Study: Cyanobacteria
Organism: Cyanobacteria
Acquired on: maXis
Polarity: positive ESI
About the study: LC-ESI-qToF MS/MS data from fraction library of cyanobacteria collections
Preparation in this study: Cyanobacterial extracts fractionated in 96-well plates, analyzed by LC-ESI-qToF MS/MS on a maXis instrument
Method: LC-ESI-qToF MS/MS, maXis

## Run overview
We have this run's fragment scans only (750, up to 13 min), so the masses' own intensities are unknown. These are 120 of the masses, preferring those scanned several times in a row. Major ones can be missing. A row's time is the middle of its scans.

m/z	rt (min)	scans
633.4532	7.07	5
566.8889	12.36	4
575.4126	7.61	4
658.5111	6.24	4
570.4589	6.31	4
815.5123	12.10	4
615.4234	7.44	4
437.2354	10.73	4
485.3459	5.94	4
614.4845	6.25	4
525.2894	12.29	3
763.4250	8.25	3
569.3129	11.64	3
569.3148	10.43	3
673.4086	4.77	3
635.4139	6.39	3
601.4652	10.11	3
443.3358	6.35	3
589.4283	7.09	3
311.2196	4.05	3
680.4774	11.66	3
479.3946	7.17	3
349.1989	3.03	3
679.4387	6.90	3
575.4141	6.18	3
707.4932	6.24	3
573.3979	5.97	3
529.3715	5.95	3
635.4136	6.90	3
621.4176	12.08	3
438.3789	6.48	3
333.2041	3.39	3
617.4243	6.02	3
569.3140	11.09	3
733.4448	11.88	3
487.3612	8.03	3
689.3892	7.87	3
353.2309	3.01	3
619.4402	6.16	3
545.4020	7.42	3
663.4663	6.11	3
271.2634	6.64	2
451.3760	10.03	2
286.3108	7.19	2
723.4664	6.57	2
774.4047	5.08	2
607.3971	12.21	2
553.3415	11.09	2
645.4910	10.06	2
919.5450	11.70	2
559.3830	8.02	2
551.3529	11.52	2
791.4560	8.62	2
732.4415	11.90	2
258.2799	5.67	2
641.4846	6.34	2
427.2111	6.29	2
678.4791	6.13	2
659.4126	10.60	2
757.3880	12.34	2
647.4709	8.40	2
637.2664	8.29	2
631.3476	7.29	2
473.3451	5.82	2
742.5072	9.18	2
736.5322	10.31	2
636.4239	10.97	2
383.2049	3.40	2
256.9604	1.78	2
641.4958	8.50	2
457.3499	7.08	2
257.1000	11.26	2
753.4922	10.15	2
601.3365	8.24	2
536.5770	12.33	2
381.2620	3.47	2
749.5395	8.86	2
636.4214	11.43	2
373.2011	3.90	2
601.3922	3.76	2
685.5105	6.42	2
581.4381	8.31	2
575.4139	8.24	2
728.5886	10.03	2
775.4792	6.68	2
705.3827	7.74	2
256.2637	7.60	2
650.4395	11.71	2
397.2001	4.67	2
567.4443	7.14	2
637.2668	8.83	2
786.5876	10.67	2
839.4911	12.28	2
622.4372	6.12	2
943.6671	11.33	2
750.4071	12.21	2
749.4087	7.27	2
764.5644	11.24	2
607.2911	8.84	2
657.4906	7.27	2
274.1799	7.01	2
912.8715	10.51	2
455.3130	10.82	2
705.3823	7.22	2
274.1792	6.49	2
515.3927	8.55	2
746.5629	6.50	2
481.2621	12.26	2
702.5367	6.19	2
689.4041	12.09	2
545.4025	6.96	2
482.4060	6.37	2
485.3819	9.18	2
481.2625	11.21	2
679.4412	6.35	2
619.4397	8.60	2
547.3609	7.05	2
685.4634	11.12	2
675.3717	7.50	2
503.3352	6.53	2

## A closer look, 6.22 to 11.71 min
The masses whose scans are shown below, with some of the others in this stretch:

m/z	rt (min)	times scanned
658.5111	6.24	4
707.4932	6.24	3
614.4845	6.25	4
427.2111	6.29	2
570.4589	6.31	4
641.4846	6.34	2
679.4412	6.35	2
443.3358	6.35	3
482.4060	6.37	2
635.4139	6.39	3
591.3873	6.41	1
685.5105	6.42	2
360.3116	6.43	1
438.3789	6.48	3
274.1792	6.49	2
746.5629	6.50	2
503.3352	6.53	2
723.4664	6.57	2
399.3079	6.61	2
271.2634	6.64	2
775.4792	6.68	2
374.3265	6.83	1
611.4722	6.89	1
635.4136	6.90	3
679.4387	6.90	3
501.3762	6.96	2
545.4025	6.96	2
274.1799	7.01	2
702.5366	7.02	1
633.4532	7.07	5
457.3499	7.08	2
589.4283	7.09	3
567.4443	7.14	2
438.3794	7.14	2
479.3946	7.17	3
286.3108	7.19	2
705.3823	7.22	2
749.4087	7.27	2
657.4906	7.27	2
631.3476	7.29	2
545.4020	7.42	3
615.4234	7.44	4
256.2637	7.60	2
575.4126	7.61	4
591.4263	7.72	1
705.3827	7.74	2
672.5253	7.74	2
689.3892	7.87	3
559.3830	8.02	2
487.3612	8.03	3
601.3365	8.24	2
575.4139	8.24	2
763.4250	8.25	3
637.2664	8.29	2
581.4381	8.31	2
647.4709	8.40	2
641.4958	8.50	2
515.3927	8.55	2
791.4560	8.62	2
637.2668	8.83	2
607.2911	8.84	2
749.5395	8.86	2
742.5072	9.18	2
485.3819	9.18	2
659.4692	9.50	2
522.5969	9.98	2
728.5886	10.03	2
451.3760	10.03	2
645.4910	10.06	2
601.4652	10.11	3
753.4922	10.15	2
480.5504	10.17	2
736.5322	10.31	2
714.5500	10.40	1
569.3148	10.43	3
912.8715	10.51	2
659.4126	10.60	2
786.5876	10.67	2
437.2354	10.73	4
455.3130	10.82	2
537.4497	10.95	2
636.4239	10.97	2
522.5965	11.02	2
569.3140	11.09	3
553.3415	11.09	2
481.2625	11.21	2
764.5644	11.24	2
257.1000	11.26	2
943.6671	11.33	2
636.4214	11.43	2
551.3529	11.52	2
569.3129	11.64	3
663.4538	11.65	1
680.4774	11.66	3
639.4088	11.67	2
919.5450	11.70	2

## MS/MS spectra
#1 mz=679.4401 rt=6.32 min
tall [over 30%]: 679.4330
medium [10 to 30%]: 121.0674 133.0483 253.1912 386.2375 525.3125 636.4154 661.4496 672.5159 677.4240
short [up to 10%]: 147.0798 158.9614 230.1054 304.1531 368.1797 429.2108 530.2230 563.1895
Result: Tentative composition C33H68KO11+. This ion alone may not settle the call.

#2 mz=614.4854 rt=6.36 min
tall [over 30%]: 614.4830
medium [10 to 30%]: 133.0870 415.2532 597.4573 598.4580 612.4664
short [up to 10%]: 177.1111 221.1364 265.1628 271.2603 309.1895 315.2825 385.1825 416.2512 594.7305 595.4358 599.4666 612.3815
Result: Tentative composition C31H68NO10+. Confidence 0.85. Likely class: Organooxygen compounds. This scan alone may not settle the call.
Annotated peaks:
133.0870 = C6H13O3+
177.1111 = C8H17O4+
221.1364 = C10H21O5+
265.1628 = C12H25O6+
271.2603 = C17H35O2+
309.1895 = C14H29O7+
415.2532 = C18H39O10+
416.2512 = C17H38NO10+
597.4573 = C31H65O10+ loss of NH3
598.4580 = C30H64NO10+ loss of CH4
614.4830 = precursor

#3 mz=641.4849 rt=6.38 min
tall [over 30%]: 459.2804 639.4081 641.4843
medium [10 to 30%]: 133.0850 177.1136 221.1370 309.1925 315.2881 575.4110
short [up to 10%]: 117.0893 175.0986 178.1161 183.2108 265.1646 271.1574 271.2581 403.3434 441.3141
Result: Tentative composition C33H69O11+. Confidence 0.80.
Annotated peaks:
117.0893 = C6H13O2+
133.0850 = C6H13O3+
177.1136 = C8H17O4+
183.2108 = C13H27+
221.1370 = C10H21O5+
265.1646 = C12H25O6+
309.1925 = C14H29O7+
315.2881 = C19H39O3+
403.3434 = C23H47O5+
459.2804 = C20H43O11+
575.4110 = C31H59O9+
641.4843 = precursor
Possible structures for C33H68O11 [M+H]+ (probability):
C13-Alcohol-10-ethoxylate, CCCCCCCCCCCCCOCCOCCOCCOCCOCCOCCOCCOCCOCCOCCO 19%
CCCCCCCCCCCC(C)OCCOCCOCCOCCOCCOCCOCCOCCOCCOCCO 4%
CC(C)CCCCCCCCCCOCCOCCOCCOCCOCCOCCOCCOCCOCCOCCO 4%
other 73%

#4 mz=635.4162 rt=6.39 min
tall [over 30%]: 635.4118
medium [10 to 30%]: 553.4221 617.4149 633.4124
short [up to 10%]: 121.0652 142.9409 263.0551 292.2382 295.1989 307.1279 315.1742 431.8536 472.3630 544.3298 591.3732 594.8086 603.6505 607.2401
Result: Tentative composition C31H64KO10+. This ion alone may not settle the call.

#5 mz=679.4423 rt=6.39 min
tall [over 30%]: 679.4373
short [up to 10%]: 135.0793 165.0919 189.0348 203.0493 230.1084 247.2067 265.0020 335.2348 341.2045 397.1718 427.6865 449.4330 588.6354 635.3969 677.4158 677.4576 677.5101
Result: Tentative composition C33H68KO11+. This ion alone may not settle the call.

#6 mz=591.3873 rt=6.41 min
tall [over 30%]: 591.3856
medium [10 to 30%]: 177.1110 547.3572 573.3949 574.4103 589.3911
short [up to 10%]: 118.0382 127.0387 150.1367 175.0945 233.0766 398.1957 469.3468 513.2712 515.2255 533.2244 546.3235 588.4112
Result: Tentative composition C29H60KO9+. This ion alone may not settle the call.

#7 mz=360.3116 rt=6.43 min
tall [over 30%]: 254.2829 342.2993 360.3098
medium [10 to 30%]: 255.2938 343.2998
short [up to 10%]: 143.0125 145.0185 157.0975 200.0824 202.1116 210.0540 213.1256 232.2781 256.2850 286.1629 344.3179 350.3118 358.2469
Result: Tentative composition C20H42NO4+. Confidence 0.63.
Annotated peaks:
254.2829 = C17H36N+
342.2993 = C20H40NO3+ loss of H2O
360.3098 = precursor

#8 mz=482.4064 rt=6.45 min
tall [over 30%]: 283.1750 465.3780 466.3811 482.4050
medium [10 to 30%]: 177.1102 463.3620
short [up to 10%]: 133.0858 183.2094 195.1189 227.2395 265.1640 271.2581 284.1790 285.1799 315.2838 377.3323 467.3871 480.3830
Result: Ion C25H56NO7+, likely [M+NH4]+ of C25H52O7; structure open. Confidence 0.86. Likely class: Organooxygen compounds.
Annotated peaks:
183.2094 = C13H27+
283.1750 = C12H27O7+
465.3780 = C25H53O7+ loss of NH3
482.4050 = precursor
Possible structures for C25H52O7 [M+NH4]+ (probability):
CCCCCCCCCCCCCOCCOCCOCCOCCOCCOCCO 33%
CC(C)CCCCCCCCCCOCCOCCOCCOCCOCCOCCO 15%
other 52%

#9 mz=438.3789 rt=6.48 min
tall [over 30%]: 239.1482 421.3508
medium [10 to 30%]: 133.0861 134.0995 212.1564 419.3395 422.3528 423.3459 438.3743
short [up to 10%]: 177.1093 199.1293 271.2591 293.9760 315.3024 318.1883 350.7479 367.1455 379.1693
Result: Ion C23H52NO6+, likely [M+NH4]+ of C23H48O6; structure open. Confidence 0.91. Likely class: Organooxygen compounds. This scan alone may not settle the call.
Annotated peaks:
239.1482 = C10H23O6+
421.3508 = C23H49O6+ loss of NH3
438.3743 = precursor
Possible structures for C23H48O6 [M+NH4]+ (probability):
2-[2-[2-[2-(2-tridecoxyethoxy)ethoxy]ethoxy]ethoxy]ethanol, CCCCCCCCCCCCCOCCOCCOCCOCCOCCO 34%
CCCCCCCCCCC(C)COCCOCCOCCOCCOCCO (in silico) 3%
other 63%

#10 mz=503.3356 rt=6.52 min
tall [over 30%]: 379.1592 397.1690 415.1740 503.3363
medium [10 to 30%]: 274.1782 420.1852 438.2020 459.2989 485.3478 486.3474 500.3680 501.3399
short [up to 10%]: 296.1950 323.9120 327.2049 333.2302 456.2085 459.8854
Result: Tentative composition C25H52KO7+. This ion alone may not settle the call. Some main peaks are unassigned, so the spectrum may be mixed.

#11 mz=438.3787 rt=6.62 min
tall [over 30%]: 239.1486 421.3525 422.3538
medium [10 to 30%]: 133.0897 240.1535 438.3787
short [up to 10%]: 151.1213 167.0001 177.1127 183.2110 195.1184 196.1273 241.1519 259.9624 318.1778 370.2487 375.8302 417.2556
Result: Ion C23H52NO6+, likely [M+NH4]+ of C23H48O6; structure open. Confidence 0.89. Likely class: Organooxygen compounds.
Annotated peaks:
183.2110 = C13H27+
239.1486 = C10H23O6+
421.3525 = C23H49O6+ loss of NH3
438.3787 = precursor
Possible structures for C23H48O6 [M+NH4]+ (probability):
2-[2-[2-[2-(2-tridecoxyethoxy)ethoxy]ethoxy]ethoxy]ethanol, CCCCCCCCCCCCCOCCOCCOCCOCCOCCO 37%
CCCCCCCCCCC(C)COCCOCCOCCOCCOCCO (in silico) 3%
other 60%

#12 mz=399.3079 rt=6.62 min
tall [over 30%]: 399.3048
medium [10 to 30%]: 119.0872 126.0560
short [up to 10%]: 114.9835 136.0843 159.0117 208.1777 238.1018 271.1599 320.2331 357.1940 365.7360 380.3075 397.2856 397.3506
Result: Tentative composition C21H44NaO5+. This ion alone may not settle the call.

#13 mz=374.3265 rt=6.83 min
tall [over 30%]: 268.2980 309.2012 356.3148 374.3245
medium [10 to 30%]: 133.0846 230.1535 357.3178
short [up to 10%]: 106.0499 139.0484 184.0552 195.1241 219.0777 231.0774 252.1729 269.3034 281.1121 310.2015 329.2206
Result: Tentative composition C21H44NO4+. Confidence 0.62.
Annotated peaks:
106.0499 = C3H8NO3+
268.2980 = C18H38N+
356.3148 = C21H42NO3+ loss of H2O
374.3245 = precursor

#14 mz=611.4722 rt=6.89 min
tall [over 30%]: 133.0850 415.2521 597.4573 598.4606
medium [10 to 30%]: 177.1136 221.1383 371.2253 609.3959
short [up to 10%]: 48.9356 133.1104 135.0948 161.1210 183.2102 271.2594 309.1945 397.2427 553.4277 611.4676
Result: Tentative composition C32H67O10+. Confidence 0.60.
Annotated peaks:
133.0850 = C6H13O3+
177.1136 = C8H17O4+
183.2102 = C13H27+
221.1383 = C10H21O5+
371.2253 = C16H35O9+
397.2427 = C18H37O9+
415.2521 = C18H39O10+
553.4277 = C29H61O9+ loss of C3H6O
597.4573 = C31H65O10+ loss of CH2
611.4676 = precursor
Possible structures for C32H66O10 [M+H]+ (probability):
CCCCCCCCCCCCCCOCCOCCOCCOCCOCCOCCOCCOCCOCCO 38%
CC(C)(C)OCCCCCCCCCCCCOCCOCCOCCOCCOCCOCCOCCOCCO 5%
other 57%

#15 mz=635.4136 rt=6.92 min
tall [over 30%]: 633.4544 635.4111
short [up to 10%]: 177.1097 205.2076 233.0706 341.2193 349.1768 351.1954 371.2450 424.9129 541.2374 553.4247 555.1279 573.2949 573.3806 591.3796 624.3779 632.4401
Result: Tentative composition C31H64KO10+. This ion alone may not settle the call.

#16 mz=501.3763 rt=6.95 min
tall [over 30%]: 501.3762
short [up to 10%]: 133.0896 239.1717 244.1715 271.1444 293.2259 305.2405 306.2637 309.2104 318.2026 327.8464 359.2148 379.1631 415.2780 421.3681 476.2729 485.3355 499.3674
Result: Composition C26H54NaO7+; not identified further. This ion alone may not settle the call.

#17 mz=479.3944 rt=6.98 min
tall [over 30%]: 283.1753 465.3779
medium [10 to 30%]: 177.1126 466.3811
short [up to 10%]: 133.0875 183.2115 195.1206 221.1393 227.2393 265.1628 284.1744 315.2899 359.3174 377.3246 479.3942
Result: Ion C26H55O7+, likely [M+H]+ of C26H54O7; structure open. Confidence 0.93. Likely class: Organooxygen compounds.
Annotated peaks:
227.2393 = C15H31O+
283.1753 = C12H27O7+
315.2899 = C19H39O3+
465.3779 = C25H53O7+ loss of CH2
479.3942 = precursor

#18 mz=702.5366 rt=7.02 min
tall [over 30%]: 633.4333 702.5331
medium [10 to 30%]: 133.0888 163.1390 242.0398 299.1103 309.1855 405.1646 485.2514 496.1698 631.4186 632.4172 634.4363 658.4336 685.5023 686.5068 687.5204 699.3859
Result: Tentative composition C35H76NO12+. This spectrum alone may not be enough to confirm it.

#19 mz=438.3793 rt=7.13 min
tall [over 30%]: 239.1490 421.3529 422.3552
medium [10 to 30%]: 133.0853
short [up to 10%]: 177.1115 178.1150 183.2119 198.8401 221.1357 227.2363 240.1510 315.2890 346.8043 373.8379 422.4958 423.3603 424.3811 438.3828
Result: Ion C23H52NO6+, likely [M+NH4]+ of C23H48O6; structure open. Confidence 0.93. Likely class: Organooxygen compounds.
Annotated peaks:
239.1490 = C10H23O6+
421.3529 = C23H49O6+ loss of NH3
438.3828 = precursor
Possible structures for C23H48O6 [M+NH4]+ (probability):
2-[2-[2-[2-(2-tridecoxyethoxy)ethoxy]ethoxy]ethoxy]ethanol, CCCCCCCCCCCCCOCCOCCOCCOCCOCCO 37%
CCCCCCCCCCC(C)COCCOCCOCCOCCOCCO (in silico) 3%
other 60%

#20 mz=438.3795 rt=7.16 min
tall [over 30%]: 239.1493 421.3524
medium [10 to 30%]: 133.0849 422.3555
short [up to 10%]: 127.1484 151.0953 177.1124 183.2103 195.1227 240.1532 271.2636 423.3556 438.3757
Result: Ion C23H52NO6+, likely [M+NH4]+ of C23H48O6; structure open. Confidence 0.95. Likely class: Organooxygen compounds.
Annotated peaks:
183.2103 = C13H27+
239.1493 = C10H23O6+
421.3524 = C23H49O6+ loss of NH3
438.3757 = precursor
Possible structures for C23H48O6 [M+NH4]+ (probability):
2-[2-[2-[2-(2-tridecoxyethoxy)ethoxy]ethoxy]ethoxy]ethanol, CCCCCCCCCCCCCOCCOCCOCCOCCOCCO 37%
CCCCCCCCCCC(C)COCCOCCOCCOCCOCCO (in silico) 3%
other 60%

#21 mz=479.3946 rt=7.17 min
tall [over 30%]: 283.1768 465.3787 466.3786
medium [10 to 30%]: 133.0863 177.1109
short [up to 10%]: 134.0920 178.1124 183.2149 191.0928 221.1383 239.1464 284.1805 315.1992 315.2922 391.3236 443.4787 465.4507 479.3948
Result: Ion C26H55O7+, likely [M+H]+ of C26H54O7; structure open. Confidence 0.91. Likely class: Organooxygen compounds.
Annotated peaks:
239.1464 = C10H23O6+
283.1768 = C12H27O7+
315.2922 = C19H39O3+
465.3787 = C25H53O7+ loss of CH2
479.3948 = precursor

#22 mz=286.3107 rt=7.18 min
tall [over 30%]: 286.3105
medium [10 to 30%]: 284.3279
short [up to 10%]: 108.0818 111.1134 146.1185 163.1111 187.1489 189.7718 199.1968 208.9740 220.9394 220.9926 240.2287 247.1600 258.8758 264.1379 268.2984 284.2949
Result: Composition C18H40NO+; not identified further. This scan alone may not settle the call.

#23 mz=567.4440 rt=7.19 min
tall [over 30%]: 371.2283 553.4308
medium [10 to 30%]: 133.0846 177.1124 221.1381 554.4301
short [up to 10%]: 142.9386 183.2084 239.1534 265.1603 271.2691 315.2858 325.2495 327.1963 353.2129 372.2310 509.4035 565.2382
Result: Tentative composition C30H63O9+. Confidence 0.58.
Annotated peaks:
133.0846 = C6H13O3+
177.1124 = C8H17O4+
221.1381 = C10H21O5+
315.2858 = C19H39O3+
353.2129 = C16H33O8+
371.2283 = C16H35O9+
509.4035 = C27H57O8+ loss of C3H6O
553.4308 = C29H61O9+ loss of CH2
Possible structures for C30H62O9 [M+H]+ (probability):
CCCCCCCCCCCCCCOCCOCCOCCOCCOCCOCCOCCOCCO 45%
other 55%

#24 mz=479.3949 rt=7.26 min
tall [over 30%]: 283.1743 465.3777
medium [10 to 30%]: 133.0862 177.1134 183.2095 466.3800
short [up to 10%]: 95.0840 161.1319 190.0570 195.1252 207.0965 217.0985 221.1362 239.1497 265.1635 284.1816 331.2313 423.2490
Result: Ion C26H55O7+, likely [M+H]+ of C26H54O7; structure open. Confidence 0.92. Likely class: Organooxygen compounds.
Annotated peaks:
183.2095 = C13H27+
239.1497 = C10H23O6+
283.1743 = C12H27O7+
465.3777 = C25H53O7+ loss of CH2

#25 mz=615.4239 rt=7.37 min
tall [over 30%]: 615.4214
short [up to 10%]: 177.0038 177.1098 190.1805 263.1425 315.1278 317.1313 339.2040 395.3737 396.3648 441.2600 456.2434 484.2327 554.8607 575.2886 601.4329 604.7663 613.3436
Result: Tentative composition C32H64KO8+. This ion alone may not settle the call.

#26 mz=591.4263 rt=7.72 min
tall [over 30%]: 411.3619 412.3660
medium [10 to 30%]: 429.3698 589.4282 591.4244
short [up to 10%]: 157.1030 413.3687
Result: Ion C35H59O7+, likely [M+H]+ of C35H58O7; structure open. Confidence 0.95.
Annotated peaks:
411.3619 = C29H47O+
429.3698 = C29H49O2+
591.4244 = precursor
Possible structures for C35H58O7 [M+H]+ (probability):
CCC(CCC(C)C1CCC2C3C(=O)C=C4CC(OC5OC(CO)C(O)C(O)C5O)CCC4(C)C3CCC12C)C(C)C 47%
other 53%

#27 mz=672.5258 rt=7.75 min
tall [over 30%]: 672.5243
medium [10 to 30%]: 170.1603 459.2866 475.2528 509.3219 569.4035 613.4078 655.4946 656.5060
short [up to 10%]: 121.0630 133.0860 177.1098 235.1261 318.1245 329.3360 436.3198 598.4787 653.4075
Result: Tentative composition C34H74NO11+. This spectrum alone may not be enough to confirm it.

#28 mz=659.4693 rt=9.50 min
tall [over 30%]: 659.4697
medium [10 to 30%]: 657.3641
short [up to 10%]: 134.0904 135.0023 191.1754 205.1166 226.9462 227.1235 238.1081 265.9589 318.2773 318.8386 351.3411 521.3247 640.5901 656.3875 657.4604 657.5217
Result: Tentative composition C34H68NaO10+. This ion alone may not settle the call.

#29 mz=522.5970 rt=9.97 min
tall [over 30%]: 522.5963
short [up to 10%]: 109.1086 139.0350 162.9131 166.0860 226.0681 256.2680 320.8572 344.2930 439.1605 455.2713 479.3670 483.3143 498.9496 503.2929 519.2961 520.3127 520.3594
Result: Tentative composition C36H76N+. This scan alone may not settle the call.

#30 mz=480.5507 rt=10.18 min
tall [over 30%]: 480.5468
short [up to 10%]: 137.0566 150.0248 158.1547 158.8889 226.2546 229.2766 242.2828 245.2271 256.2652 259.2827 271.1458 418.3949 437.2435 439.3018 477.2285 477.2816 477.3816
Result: Tentative composition C33H70N+. This scan alone may not settle the call.

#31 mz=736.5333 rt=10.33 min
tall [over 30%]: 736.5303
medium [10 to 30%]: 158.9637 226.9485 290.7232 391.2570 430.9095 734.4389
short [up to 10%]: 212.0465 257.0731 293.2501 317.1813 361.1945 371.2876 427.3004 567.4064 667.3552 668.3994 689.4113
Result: Tentative composition C40H75NNaO9+. This ion alone may not settle the call.

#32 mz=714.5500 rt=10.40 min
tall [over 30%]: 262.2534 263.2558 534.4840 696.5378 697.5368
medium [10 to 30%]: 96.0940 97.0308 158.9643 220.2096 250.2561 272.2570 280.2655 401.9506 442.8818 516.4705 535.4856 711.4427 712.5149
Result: Likely the lipid HexCer 34:2;O3 (C40H75NO9, [M+H]+). Confidence 0.75.
Annotated peaks:
262.2534 = C18H32N+
272.2570 = C16H34NO2+
280.2655 = C18H34NO+
534.4840 = C34H64NO3+
696.5378 = C40H74NO8+ loss of H2O

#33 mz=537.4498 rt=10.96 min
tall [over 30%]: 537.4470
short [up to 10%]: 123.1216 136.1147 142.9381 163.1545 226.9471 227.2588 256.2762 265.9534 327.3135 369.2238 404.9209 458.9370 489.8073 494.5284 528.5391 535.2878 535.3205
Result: Tentative composition C33H61O5+. This scan alone may not settle the call.

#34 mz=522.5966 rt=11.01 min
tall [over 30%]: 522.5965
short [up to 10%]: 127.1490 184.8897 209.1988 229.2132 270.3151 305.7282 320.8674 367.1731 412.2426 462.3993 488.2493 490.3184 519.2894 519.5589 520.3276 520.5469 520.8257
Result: Tentative composition C36H76N+. This scan alone may not settle the call.

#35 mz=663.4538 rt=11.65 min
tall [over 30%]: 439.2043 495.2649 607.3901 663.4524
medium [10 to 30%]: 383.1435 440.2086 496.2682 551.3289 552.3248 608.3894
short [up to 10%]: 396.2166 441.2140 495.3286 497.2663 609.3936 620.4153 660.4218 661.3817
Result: Likely Tris(2,4-di-tert-butylphenyl)phosphate, CC(C)(C)c1ccc(OP(=O)(Oc2ccc(C(C)(C)C)cc2C(C)(C)C)Oc2ccc(C(C)(C)C)cc2C(C)(C)C)c(C(C)(C)C)c1 (C42H63O4P, [M+H]+). Confidence 0.79. Likely class: Organic phosphoric acids and derivatives.
Annotated peaks:
383.1435 = C22H24O4P+
439.2043 = C26H32O4P+
495.2649 = C30H40O4P+
551.3289 = C34H48O4P+
607.3901 = C38H56O4P+ loss of C4H8
663.4524 = precursor
Possible structures for C42H63O4P [M+H]+ (probability):
Tris(2,4-di-tert-butylphenyl)phosphate, CC(C)(C)c1ccc(OP(=O)(Oc2ccc(C(C)(C)C)cc2C(C)(C)C)Oc2ccc(C(C)(C)C)cc2C(C)(C)C)c(C(C)(C)C)c1 79%
other 21%

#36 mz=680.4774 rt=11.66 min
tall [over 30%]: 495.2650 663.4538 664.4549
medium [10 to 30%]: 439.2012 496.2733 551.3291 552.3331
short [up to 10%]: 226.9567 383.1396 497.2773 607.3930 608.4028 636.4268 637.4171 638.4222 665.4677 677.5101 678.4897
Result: Comes out with scan 35, and together they fit one molecule, C42H63O4P, as [M+H]+ there and [M+NH4]+ here. That would make the ion C42H67NO4P+.
Annotated peaks:
383.1396 = C22H24O4P+
439.2012 = C26H32O4P+
495.2650 = C30H40O4P+
551.3291 = C34H48O4P+
607.3930 = C38H56O4P+ loss of C4H11N
663.4538 = C42H64O4P+ loss of NH3

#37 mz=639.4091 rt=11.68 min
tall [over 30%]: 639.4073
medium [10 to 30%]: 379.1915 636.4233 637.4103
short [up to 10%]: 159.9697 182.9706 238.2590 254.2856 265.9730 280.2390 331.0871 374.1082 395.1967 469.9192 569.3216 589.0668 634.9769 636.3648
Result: Tentative composition C33H60NaO10+. This scan alone may not settle the call.

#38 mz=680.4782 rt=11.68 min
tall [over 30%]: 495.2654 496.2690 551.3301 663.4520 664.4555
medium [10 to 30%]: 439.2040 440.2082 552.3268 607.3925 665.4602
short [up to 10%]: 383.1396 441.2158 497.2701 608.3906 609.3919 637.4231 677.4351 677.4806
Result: Comes out with scan 35, and together they fit one molecule, C42H63O4P, as [M+H]+ there and [M+NH4]+ here. The ion is then C42H67NO4P+.
Annotated peaks:
383.1396 = C22H24O4P+
439.2040 = C26H32O4P+
441.2158 = C26H34O4P+
495.2654 = C30H40O4P+
551.3301 = C34H48O4P+
552.3268 = C33H47NO4P+
607.3925 = C38H56O4P+ loss of C4H11N
608.3906 = C37H55NO4P+ loss of C5H12
663.4520 = C42H64O4P+ loss of NH3
664.4555 = C41H63NO4P+ loss of CH4

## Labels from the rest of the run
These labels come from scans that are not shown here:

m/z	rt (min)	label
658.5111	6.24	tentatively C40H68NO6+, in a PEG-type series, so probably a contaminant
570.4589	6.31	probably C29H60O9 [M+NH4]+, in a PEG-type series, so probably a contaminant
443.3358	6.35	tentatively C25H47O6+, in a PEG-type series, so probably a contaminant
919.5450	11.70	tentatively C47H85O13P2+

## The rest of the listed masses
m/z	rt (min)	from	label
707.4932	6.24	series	probably a PEG-type polymer or detergent, in a series with steps of C2H4O
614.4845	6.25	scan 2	tentatively C31H68NO10+, in a PEG-type series, so probably a contaminant
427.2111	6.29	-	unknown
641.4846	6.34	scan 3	tentatively C33H69O11+
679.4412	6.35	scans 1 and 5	tentatively C33H68KO11+, in a PEG-type series, so probably a contaminant
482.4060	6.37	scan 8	probably C25H52O7 [M+NH4]+, in a PEG-type series, so probably a contaminant
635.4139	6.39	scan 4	tentatively C31H64KO10+, in a PEG-type series, so probably a contaminant
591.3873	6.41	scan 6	tentatively C29H60KO9+, in a PEG-type series, so probably a contaminant
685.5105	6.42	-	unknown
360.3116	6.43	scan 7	tentatively C20H42NO4+
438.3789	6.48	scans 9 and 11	probably C23H48O6 [M+NH4]+, in a PEG-type series, so probably a contaminant
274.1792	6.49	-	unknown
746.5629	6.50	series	probably a PEG-type polymer or detergent, in a series with steps of C2H4O
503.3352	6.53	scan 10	tentatively C25H52KO7+ (the spectrum may be mixed), in a PEG-type series, so probably a contaminant
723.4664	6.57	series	probably a PEG-type polymer or detergent, in a series with steps of C2H4O
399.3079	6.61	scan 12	tentatively C21H44NaO5+, in a PEG-type series, so probably a contaminant
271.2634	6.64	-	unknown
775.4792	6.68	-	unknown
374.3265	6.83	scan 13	tentatively C21H44NO4+
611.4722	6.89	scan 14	tentatively C32H67O10+
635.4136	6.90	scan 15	tentatively C31H64KO10+, in a PEG-type series, so probably a contaminant
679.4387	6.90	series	probably a PEG-type polymer or detergent, in a series with steps of C2H4O
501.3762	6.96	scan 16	probably C26H54NaO7+, in a PEG-type series, so probably a contaminant
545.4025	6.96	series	probably a PEG-type polymer or detergent, in a series with steps of C2H4O
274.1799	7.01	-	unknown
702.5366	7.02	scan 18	tentatively C35H76NO12+
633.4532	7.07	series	probably a PEG-type polymer or detergent, in a series with steps of C2H4O
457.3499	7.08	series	probably a PEG-type polymer or detergent, in a series with steps of C2H4O
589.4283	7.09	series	probably a PEG-type polymer or detergent, in a series with steps of C2H4O
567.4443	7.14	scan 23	tentatively C30H63O9+
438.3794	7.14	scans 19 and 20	probably C23H48O6 [M+NH4]+
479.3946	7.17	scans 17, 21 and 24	probably C26H54O7 [M+H]+
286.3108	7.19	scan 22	probably C18H40NO+
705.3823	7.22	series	probably a PEG-type polymer or detergent, in a series with steps of C2H4O
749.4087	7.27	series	probably a PEG-type polymer or detergent, in a series with steps of C2H4O
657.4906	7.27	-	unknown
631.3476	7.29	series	probably a PEG-type polymer or detergent, in a series with steps of C2H4O
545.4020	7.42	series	probably a PEG-type polymer or detergent, in a series with steps of C2H4O
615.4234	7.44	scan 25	tentatively C32H64KO8+
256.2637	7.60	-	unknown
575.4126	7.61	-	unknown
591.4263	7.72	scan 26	probably C35H58O7 [M+H]+
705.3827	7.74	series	probably a PEG-type polymer or detergent, in a series with steps of C2H4O
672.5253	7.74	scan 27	tentatively C34H74NO11+, in a PEG-type series, so probably a contaminant
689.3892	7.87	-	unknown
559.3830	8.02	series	probably a PEG-type polymer or detergent, in a series with steps of C2H4O
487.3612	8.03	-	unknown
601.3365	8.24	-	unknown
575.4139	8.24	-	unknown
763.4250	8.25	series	probably a PEG-type polymer or detergent, in a series with steps of C2H4O
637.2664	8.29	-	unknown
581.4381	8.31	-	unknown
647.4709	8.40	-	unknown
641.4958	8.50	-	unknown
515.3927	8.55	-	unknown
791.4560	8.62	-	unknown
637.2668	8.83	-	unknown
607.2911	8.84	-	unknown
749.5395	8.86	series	probably a PEG-type polymer or detergent, in a series with steps of C2H4O
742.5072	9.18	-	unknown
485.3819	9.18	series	probably a PEG-type polymer or detergent, in a series with steps of C2H4O
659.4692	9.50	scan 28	tentatively C34H68NaO10+
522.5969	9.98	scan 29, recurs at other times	tentatively C36H76N+ (perhaps background, or a peak's tail)
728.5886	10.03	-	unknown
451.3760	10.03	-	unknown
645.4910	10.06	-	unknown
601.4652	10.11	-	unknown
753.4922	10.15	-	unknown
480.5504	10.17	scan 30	tentatively C33H70N+
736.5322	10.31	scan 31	tentatively C40H75NNaO9+
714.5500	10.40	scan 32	likely HexCer 34:2;O3, C40H75NO9 [M+H]+
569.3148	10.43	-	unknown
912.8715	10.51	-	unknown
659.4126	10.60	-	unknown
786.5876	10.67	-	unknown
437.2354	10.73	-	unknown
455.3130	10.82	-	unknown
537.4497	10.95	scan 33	tentatively C33H61O5+
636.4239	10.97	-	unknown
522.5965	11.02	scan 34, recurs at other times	tentatively C36H76N+ (perhaps background, or a peak's tail)
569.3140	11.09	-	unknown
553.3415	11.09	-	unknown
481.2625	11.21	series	probably a PEG-type polymer or detergent, in a series with steps of C2H4O
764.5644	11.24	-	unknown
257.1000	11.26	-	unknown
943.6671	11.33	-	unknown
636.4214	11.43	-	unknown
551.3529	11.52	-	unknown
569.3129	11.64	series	probably a PEG-type polymer or detergent, in a series with steps of C2H4O
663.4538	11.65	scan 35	likely Tris(2,4-di-tert-butylphenyl)phosphate, C42H63O4P [M+H]+, usually a lab contaminant
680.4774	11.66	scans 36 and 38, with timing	probably [M+NH4]+ of the molecule that gives 663.4538 (likely Tris(2,4-di-tert-butylphenyl)phosphate), usually a lab contaminant
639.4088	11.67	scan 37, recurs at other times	tentatively C33H60NaO10+ (perhaps background, or a peak's tail)

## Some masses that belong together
- At 11.65 min, 2 masses probably come from one molecule, likely Tris(2,4-di-tert-butylphenyl)phosphate (C42H63O4P), usually a lab contaminant: 663.4538 [M+H]+ and 680.4774 [M+NH4]+.